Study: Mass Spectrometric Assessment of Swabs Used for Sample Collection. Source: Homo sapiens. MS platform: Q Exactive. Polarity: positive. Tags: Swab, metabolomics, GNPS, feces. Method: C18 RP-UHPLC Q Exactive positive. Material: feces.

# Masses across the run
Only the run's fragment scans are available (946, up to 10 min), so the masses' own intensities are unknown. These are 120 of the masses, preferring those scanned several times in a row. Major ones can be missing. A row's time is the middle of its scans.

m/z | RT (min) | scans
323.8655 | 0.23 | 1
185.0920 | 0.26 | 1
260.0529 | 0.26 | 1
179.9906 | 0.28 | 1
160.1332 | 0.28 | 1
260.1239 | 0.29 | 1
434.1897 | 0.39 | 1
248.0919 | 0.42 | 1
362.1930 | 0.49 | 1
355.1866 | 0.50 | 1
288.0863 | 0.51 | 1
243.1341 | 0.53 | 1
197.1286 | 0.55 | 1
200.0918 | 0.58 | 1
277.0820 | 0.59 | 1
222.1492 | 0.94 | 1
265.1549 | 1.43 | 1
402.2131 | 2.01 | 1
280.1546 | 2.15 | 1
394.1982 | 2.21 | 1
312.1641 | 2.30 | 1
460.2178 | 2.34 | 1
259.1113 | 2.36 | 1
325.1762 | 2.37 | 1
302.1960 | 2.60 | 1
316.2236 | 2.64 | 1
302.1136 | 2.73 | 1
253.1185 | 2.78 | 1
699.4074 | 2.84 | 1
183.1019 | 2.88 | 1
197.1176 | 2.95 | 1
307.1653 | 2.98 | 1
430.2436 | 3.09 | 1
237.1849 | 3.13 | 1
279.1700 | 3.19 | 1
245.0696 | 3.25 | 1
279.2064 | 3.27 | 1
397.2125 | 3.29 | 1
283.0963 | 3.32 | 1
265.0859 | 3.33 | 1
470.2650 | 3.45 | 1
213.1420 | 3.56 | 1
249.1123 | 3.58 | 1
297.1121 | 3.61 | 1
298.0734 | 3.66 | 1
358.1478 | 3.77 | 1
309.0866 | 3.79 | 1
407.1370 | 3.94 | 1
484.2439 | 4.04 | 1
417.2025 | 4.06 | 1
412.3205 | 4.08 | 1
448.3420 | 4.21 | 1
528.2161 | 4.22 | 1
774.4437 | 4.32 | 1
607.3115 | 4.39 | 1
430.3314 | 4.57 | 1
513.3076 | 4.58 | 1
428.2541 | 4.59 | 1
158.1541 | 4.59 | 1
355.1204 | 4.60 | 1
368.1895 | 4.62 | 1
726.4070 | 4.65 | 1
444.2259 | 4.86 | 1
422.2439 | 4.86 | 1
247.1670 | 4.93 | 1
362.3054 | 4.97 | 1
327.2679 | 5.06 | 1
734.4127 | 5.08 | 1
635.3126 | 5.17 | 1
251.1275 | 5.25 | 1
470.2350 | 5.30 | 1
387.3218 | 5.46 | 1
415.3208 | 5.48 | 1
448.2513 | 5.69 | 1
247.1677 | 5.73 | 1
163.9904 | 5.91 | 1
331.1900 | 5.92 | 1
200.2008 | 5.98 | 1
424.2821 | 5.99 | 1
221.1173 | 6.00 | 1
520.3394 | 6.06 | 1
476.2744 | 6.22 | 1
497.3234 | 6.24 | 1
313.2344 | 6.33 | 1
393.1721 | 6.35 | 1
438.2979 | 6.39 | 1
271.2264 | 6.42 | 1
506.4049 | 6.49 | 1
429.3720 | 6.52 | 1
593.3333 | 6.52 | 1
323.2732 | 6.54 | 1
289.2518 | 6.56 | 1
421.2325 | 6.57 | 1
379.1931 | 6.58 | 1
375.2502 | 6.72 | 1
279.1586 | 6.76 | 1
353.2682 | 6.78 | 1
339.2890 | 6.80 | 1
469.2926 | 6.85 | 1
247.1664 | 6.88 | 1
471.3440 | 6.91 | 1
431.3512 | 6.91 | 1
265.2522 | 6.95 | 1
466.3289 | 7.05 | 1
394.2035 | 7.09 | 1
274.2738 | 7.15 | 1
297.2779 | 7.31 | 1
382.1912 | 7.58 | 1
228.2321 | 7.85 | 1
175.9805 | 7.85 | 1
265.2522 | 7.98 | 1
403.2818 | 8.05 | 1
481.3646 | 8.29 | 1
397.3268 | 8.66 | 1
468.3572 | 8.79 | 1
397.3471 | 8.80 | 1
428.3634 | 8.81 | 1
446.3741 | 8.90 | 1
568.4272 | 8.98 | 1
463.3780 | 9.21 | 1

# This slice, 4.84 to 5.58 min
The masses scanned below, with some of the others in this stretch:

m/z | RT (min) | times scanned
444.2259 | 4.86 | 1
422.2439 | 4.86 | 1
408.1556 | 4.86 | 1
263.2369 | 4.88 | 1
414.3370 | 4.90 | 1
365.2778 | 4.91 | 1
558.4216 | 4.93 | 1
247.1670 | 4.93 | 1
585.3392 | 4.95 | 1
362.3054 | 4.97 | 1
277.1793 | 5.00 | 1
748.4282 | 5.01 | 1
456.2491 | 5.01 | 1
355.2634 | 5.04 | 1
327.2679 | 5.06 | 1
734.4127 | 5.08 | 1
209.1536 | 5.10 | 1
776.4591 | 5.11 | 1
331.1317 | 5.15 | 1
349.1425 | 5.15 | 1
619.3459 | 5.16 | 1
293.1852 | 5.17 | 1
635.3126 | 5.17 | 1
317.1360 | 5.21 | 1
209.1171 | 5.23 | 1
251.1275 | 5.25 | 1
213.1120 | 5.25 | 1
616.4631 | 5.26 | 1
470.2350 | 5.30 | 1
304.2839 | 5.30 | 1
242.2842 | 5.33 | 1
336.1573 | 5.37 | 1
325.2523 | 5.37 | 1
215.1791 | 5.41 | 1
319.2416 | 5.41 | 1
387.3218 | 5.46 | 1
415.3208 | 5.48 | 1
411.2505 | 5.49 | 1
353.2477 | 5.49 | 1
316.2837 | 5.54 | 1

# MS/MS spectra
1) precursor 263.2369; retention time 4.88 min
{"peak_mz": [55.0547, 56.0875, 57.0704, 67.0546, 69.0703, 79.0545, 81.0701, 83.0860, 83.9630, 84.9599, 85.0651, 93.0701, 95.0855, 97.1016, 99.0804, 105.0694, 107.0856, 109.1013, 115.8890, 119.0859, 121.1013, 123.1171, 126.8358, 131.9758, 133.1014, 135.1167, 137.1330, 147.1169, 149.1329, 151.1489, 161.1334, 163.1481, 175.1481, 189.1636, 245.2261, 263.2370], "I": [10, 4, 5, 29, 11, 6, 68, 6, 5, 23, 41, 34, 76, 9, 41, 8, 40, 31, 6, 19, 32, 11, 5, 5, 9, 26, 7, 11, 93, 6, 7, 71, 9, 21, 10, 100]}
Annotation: The ion is C18H31O+.
Annotated peaks: 263.2370 C18H31O+ (precursor); 245.2261 C18H29+; 189.1636 C14H21+; 175.1481 C13H19+; 163.1481 C12H19+; 161.1334 C12H17+; 151.1489 C11H19+; 149.1329 C11H17+; 147.1169 C11H15+; 137.1330 C10H17+; 135.1167 C10H15+; 133.1014 C10H13+; 123.1171 C9H15+; 121.1013 C9H13+; 119.0859 C9H11+; 109.1013 C8H13+; 107.0856 C8H11+; 105.0694 C8H9+; 99.0804 C6H11O+; 97.1016 C7H13+; 95.0855 C7H11+; 93.0701 C7H9+; 85.0651 C5H9O+; 83.0860 C6H11+; 81.0701 C6H9+; 79.0545 C6H7+; 69.0703 C5H9+; 67.0546 C5H7+; 57.0704 C4H9+; 55.0547 C4H7+

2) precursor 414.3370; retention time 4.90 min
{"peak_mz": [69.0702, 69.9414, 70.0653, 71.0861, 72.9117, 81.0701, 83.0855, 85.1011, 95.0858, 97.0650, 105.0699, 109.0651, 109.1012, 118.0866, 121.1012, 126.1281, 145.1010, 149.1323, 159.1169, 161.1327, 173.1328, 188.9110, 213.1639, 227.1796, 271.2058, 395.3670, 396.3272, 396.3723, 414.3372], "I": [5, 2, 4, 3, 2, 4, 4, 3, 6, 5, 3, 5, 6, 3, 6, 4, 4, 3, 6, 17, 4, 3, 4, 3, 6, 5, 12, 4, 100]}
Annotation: Ion C27H44NO2+, likely [M+H]+ of C27H43NO2; structure open. Class: Steroids and steroid derivatives.
Annotated peaks: 414.3372 C27H44NO2+ (precursor); 396.3272 C27H42NO+; 271.2058 C19H27O+; 227.1796 C17H23+; 213.1639 C16H21+; 173.1328 C13H17+; 161.1327 C12H17+; 159.1169 C12H15+; 149.1323 C11H17+; 145.1010 C11H13+; 126.1281 C8H16N+; 121.1012 C9H13+; 118.0866 C5H12NO2+; 109.1012 C8H13+; 109.0651 C7H9O+; 105.0699 C8H9+; 97.0650 C6H9O+; 95.0858 C7H11+; 85.1011 C6H13+; 83.0855 C6H11+; 81.0701 C6H9+; 71.0861 C5H11+; 70.0653 C4H8N+; 69.0702 C5H9+

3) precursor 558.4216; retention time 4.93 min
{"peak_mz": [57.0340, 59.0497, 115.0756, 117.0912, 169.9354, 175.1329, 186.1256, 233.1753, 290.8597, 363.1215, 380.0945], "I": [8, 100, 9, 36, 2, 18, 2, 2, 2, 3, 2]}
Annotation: PPG (9), CC(O)COC(C)COC(C)COC(C)COC(C)COC(C)COC(C)COC(C)COC(C)CO; C27H56O10, [M+NH4]+. No standard was run. Class: Organooxygen compounds.
Candidates for C27H56O10 [M+NH4]+, with the chance of each: 97% PPG (9), CC(O)COC(C)COC(C)COC(C)COC(C)COC(C)COC(C)COC(C)COC(C)CO; 3% not listed
Annotated peaks: 175.1329 C9H19O3+; 117.0912 C6H13O2+; 115.0756 C6H11O2+; 59.0497 C3H7O+; 57.0340 C3H5O+

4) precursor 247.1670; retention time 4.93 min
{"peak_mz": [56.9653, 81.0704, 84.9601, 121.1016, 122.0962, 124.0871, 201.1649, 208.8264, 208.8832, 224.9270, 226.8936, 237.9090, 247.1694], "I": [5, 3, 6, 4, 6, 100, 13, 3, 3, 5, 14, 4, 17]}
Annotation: The ion is C14H24NaO2+. Another ion of the same compound would help confirm this.

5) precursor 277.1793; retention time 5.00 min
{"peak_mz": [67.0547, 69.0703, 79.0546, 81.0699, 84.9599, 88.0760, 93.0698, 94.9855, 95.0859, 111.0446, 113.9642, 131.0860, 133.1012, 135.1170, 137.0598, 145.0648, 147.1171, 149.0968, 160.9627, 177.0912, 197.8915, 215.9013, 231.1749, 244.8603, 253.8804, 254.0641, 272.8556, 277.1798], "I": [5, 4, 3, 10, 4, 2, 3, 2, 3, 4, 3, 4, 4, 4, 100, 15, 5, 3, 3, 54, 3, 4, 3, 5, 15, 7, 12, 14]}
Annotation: The ion is C17H25O3+. Class: Phenols.
Annotated peaks: 277.1798 C17H25O3+ (precursor); 177.0912 C11H13O2+; 147.1171 C11H15+; 145.0648 C10H9O+; 137.0598 C8H9O2+; 133.1012 C10H13+; 111.0446 C6H7O2+; 81.0699 C6H9+; 67.0547 C5H7+

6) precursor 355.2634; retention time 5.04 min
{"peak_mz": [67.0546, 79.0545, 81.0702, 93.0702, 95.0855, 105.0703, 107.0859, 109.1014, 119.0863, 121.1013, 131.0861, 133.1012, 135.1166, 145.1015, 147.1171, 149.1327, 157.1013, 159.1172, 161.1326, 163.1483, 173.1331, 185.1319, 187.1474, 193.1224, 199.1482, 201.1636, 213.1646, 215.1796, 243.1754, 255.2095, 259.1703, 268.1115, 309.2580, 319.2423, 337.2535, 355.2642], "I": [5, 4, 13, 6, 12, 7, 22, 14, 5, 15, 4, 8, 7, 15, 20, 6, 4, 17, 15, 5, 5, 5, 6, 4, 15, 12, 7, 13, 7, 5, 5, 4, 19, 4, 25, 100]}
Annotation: The ion is C24H35O2+. Class: Steroids and steroid derivatives.
Annotated peaks: 355.2642 C24H35O2+ (precursor); 337.2535 C24H33O+; 319.2423 C24H31+; 309.2580 C23H33+; 259.1703 C17H23O2+; 255.2095 C19H27+; 243.1754 C17H23O+; 215.1796 C16H23+; 213.1646 C16H21+; 201.1636 C15H21+; 199.1482 C15H19+; 193.1224 C12H17O2+; 187.1474 C14H19+; 185.1319 C14H17+; 173.1331 C13H17+; 163.1483 C12H19+; 161.1326 C12H17+; 159.1172 C12H15+; 157.1013 C12H13+; 149.1327 C11H17+; 147.1171 C11H15+; 145.1015 C11H13+; 135.1166 C10H15+; 133.1012 C10H13+; 131.0861 C10H11+; 121.1013 C9H13+; 119.0863 C9H11+; 109.1014 C8H13+; 107.0859 C8H11+; 105.0703 C8H9+; 95.0855 C7H11+; 93.0702 C7H9+; 81.0702 C6H9+; 79.0545 C6H7+; 67.0546 C5H7+

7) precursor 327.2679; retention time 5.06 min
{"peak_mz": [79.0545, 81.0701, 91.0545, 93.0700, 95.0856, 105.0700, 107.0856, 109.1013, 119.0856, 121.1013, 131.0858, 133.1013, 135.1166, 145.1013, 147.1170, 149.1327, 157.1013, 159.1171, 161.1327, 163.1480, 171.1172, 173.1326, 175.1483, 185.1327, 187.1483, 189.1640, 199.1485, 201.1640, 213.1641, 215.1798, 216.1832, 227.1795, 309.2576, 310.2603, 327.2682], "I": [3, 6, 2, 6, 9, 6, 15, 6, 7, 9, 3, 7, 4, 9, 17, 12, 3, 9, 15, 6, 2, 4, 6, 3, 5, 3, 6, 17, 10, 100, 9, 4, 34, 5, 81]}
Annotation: The ion is C23H35O+. Class: Steroids and steroid derivatives.
Candidates for C23H34O [M+H]+, with the chance of each: 7% C=C1C=CCC23CCC4C(CCC5CC(O)CCC54C)C2CCC13; 6% C#CC(C)C1CCC2C3CC=C4CC(O)CCC4(C)C3CCC12C; 3% CC1CC(O)CC2CCC3=C4CCC5CCCCC5C4=CCC3C12; 84% not listed
Annotated peaks: 327.2682 C23H35O+ (precursor); 309.2576 C23H33+; 227.1795 C17H23+; 215.1798 C16H23+; 213.1641 C16H21+; 201.1640 C15H21+; 199.1485 C15H19+; 187.1483 C14H19+; 175.1483 C13H19+; 173.1326 C13H17+; 163.1480 C12H19+; 161.1327 C12H17+; 159.1171 C12H15+; 149.1327 C11H17+; 147.1170 C11H15+; 145.1013 C11H13+; 133.1013 C10H13+; 121.1013 C9H13+; 119.0856 C9H11+; 109.1013 C8H13+; 107.0856 C8H11+; 105.0700 C8H9+; 95.0856 C7H11+; 93.0700 C7H9+; 81.0701 C6H9+

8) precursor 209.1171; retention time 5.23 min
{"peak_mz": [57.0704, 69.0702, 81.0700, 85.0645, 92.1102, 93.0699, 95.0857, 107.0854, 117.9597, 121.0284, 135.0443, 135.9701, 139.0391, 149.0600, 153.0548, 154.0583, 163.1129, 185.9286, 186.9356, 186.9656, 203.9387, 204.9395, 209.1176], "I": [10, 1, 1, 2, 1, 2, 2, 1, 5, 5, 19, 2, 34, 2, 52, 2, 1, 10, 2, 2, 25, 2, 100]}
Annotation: The ion is C12H17O3+.
Annotated peaks: 209.1176 C12H17O3+ (precursor); 153.0548 C8H9O3+; 149.0600 C9H9O2+; 139.0391 C7H7O3+; 135.0443 C8H7O2+; 121.0284 C7H5O2+; 57.0704 C4H9+

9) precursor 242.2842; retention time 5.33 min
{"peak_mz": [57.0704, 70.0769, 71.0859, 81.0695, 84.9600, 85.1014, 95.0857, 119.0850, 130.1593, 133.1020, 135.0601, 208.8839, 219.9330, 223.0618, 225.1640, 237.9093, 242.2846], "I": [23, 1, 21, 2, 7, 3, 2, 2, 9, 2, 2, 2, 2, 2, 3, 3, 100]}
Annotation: The ion is C16H36N+.
Annotated peaks: 242.2846 C16H36N+ (precursor); 130.1593 C8H20N+; 85.1014 C6H13+; 71.0859 C5H11+; 57.0704 C4H9+

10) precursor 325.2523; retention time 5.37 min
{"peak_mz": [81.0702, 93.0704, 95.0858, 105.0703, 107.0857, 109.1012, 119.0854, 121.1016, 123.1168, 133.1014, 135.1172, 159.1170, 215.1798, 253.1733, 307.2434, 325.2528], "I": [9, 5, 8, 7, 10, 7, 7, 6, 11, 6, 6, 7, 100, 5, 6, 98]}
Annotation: The ion is C23H33O+.
Annotated peaks: 325.2528 C23H33O+ (precursor); 307.2434 C23H31+; 215.1798 C16H23+; 159.1170 C12H15+; 135.1172 C10H15+; 133.1014 C10H13+; 123.1168 C9H15+; 121.1016 C9H13+; 119.0854 C9H11+; 109.1012 C8H13+; 107.0857 C8H11+; 105.0703 C8H9+; 95.0858 C7H11+; 93.0704 C7H9+; 81.0702 C6H9+

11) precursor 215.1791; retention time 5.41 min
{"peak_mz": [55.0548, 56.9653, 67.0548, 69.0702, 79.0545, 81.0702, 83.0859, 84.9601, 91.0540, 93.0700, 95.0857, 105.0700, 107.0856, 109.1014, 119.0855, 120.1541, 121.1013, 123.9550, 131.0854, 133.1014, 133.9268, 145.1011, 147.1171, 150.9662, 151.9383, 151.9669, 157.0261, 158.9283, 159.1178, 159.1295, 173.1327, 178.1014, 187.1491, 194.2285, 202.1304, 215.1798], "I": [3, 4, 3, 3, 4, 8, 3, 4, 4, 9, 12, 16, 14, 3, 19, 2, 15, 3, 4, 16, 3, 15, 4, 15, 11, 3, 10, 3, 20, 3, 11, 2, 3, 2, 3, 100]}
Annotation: The ion is C16H23+.
Annotated peaks: 215.1798 C16H23+ (precursor); 187.1491 C14H19+; 173.1327 C13H17+; 159.1178 C12H15+; 147.1171 C11H15+; 145.1011 C11H13+; 133.1014 C10H13+; 131.0854 C10H11+; 121.1013 C9H13+; 119.0855 C9H11+; 109.1014 C8H13+; 107.0856 C8H11+; 105.0700 C8H9+; 95.0857 C7H11+; 93.0700 C7H9+; 91.0540 C7H7+; 83.0859 C6H11+; 81.0702 C6H9+; 79.0545 C6H7+; 69.0702 C5H9+; 67.0548 C5H7+; 55.0548 C4H7+

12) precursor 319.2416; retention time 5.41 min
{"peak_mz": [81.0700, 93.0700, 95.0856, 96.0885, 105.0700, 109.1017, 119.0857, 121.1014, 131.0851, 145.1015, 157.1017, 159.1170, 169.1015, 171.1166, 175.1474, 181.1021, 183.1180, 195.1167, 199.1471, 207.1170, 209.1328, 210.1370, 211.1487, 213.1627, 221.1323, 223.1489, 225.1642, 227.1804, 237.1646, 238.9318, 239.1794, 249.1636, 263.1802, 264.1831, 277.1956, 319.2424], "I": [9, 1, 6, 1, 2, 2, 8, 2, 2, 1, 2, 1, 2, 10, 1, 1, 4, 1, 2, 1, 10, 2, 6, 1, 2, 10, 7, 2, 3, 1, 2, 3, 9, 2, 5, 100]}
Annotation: The ion is C24H31+.
Annotated peaks: 319.2424 C24H31+ (precursor); 277.1956 C21H25+; 263.1802 C20H23+; 249.1636 C19H21+; 239.1794 C18H23+; 237.1646 C18H21+; 227.1804 C17H23+; 225.1642 C17H21+; 223.1489 C17H19+; 221.1323 C17H17+; 211.1487 C16H19+; 209.1328 C16H17+; 207.1170 C16H15+; 195.1167 C15H15+; 183.1180 C14H15+; 181.1021 C14H13+; 175.1474 C13H19+; 171.1166 C13H15+; 169.1015 C13H13+; 159.1170 C12H15+; 157.1017 C12H13+; 145.1015 C11H13+; 131.0851 C10H11+; 121.1014 C9H13+; 119.0857 C9H11+; 109.1017 C8H13+; 105.0700 C8H9+; 95.0856 C7H11+; 93.0700 C7H9+; 81.0700 C6H9+

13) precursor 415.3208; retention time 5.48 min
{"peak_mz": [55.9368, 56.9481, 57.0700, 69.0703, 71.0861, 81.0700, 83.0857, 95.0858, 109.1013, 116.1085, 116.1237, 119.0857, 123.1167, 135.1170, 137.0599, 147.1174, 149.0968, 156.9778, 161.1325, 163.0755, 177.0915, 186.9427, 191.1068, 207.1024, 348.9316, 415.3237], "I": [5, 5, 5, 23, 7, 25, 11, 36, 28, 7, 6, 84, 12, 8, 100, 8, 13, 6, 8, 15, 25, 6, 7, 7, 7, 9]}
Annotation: The ion is C27H43O3+. Class: Prenol lipids.
Candidates for C27H42O3 [M+H]+, with the chance of each: 23% CC(C)=CCCC(C)=CCCC(C)=CCCC(C)(O)CCc1cc(O)cc(C)c1O; 4% CC(C)=CCCC(C)=CCCC(C)=CCCC(C)(O)CCc1ccc(C)c(O)c1O; 73% not listed
Annotated peaks: 415.3237 C27H43O3+ (precursor); 207.1024 C12H15O3+; 191.1068 C12H15O2+; 177.0915 C11H13O2+; 163.0755 C10H11O2+; 161.1325 C12H17+; 149.0968 C10H13O+; 147.1174 C11H15+; 137.0599 C8H9O2+; 135.1170 C10H15+; 123.1167 C9H15+; 119.0857 C9H11+; 109.1013 C8H13+; 95.0858 C7H11+; 83.0857 C6H11+; 81.0700 C6H9+; 71.0861 C5H11+; 69.0703 C5H9+; 57.0700 C4H9+

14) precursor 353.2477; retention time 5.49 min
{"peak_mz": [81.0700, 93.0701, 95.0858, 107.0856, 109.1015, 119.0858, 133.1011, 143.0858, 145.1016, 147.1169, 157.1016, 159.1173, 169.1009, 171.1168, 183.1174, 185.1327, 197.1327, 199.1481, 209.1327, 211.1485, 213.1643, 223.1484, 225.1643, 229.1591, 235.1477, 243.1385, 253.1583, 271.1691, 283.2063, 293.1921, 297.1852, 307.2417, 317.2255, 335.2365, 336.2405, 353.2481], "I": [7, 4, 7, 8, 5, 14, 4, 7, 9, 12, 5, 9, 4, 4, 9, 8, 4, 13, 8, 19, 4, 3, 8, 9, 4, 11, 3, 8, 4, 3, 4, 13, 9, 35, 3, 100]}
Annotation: Ion C24H33O2+, likely [M+H-2H2O]+ of C24H36O4; structure open. Class: Steroids and steroid derivatives.
Candidates, with the chance of each: 46% 3,12-Diketocholanic acid, CC(CCC(=O)O)C1CCC2C3CCC4CC(=O)CCC4(C)C3CC(=O)C12C as [M+H-2H2O]+; 6% 3-Oxo-5beta-chola-8(14),11-dien-24-oic Acid, CC(CCC(=O)O)C1CCC2=C3CCC4CC(=O)CCC4(C)C3C=CC21C as [M+H-H2O]+; 3% 7,12-Dioxo-5beta-cholan-24-oic acid, CC(CCC(=O)O)C1CCC2C3C(=O)CC4CCCCC4(C)C3CC(=O)C12C as [M+H-2H2O]+; 45% not listed
Annotated peaks: 353.2481 C24H33O2+ (precursor); 335.2365 C24H31O+; 317.2255 C24H29+; 307.2417 C23H31+; 297.1852 C20H25O2+; 293.1921 C21H25O+; 283.2063 C20H27O+; 271.1691 C18H23O2+; 253.1583 C18H21O+; 243.1385 C16H19O2+; 235.1477 C18H19+; 229.1591 C16H21O+; 225.1643 C17H21+; 223.1484 C17H19+; 213.1643 C16H21+; 211.1485 C16H19+; 209.1327 C16H17+; 199.1481 C15H19+; 197.1327 C15H17+; 185.1327 C14H17+; 183.1174 C14H15+; 171.1168 C13H15+; 169.1009 C13H13+; 159.1173 C12H15+; 157.1016 C12H13+; 147.1169 C11H15+; 145.1016 C11H13+; 143.0858 C11H11+; 133.1011 C10H13+; 119.0858 C9H11+; 109.1015 C8H13+; 107.0856 C8H11+; 95.0858 C7H11+; 93.0701 C7H9+; 81.0700 C6H9+

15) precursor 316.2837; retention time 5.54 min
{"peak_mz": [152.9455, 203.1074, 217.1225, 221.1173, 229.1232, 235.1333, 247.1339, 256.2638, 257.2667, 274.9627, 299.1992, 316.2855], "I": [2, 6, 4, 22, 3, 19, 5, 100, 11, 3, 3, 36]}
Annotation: Ion formula probably C18H38NO3+.
Annotated peaks: 316.2855 C18H38NO3+ (precursor); 256.2638 C16H34NO+

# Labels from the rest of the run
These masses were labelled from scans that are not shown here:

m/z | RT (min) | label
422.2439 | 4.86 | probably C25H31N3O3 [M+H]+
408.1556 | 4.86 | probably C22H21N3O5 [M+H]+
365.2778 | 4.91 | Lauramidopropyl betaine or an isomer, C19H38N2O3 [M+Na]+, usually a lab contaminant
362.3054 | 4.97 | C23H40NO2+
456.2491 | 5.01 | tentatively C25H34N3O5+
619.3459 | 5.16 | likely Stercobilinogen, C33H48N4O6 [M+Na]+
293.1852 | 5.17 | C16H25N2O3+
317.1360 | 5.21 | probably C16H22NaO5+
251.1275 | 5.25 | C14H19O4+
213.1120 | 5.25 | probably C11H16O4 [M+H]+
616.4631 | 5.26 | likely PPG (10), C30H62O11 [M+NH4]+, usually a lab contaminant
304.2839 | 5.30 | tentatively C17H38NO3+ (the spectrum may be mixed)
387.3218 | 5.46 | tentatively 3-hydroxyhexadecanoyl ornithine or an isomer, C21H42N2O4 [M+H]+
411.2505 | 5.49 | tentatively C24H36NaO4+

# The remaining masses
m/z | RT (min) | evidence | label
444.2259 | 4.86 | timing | probably [M+Na]+ of the molecule that gives 422.2439 (C25H31N3O3)
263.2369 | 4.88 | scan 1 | C18H31O+
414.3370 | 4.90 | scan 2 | probably C27H43NO2 [M+H]+
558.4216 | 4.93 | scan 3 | PPG (9), C27H56O10 [M+NH4]+, usually a lab contaminant
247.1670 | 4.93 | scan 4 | probably C14H24NaO2+
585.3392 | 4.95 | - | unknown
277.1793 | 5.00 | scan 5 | C17H25O3+
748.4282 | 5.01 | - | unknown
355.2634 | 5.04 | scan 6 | C24H35O2+
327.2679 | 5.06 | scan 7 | C23H35O+
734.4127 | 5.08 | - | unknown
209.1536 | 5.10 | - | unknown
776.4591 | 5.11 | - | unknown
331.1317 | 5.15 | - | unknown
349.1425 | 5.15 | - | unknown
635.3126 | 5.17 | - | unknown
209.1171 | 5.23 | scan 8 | C12H17O3+
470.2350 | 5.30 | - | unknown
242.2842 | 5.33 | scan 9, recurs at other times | C16H36N+ (perhaps background, or a peak's tail)
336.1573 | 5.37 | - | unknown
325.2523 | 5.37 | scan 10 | C23H33O+
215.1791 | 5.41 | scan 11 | C16H23+
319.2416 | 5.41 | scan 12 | C24H31+
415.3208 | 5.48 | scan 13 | C27H43O3+
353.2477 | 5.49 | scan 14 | probably C24H36O4 [M+H-2H2O]+
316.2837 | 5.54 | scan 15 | tentatively C18H38NO3+

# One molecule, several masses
- At 4.86 min, 2 masses probably come from one molecule, C25H31N3O3: 422.2439 [M+H]+ and 444.2259 [M+Na]+.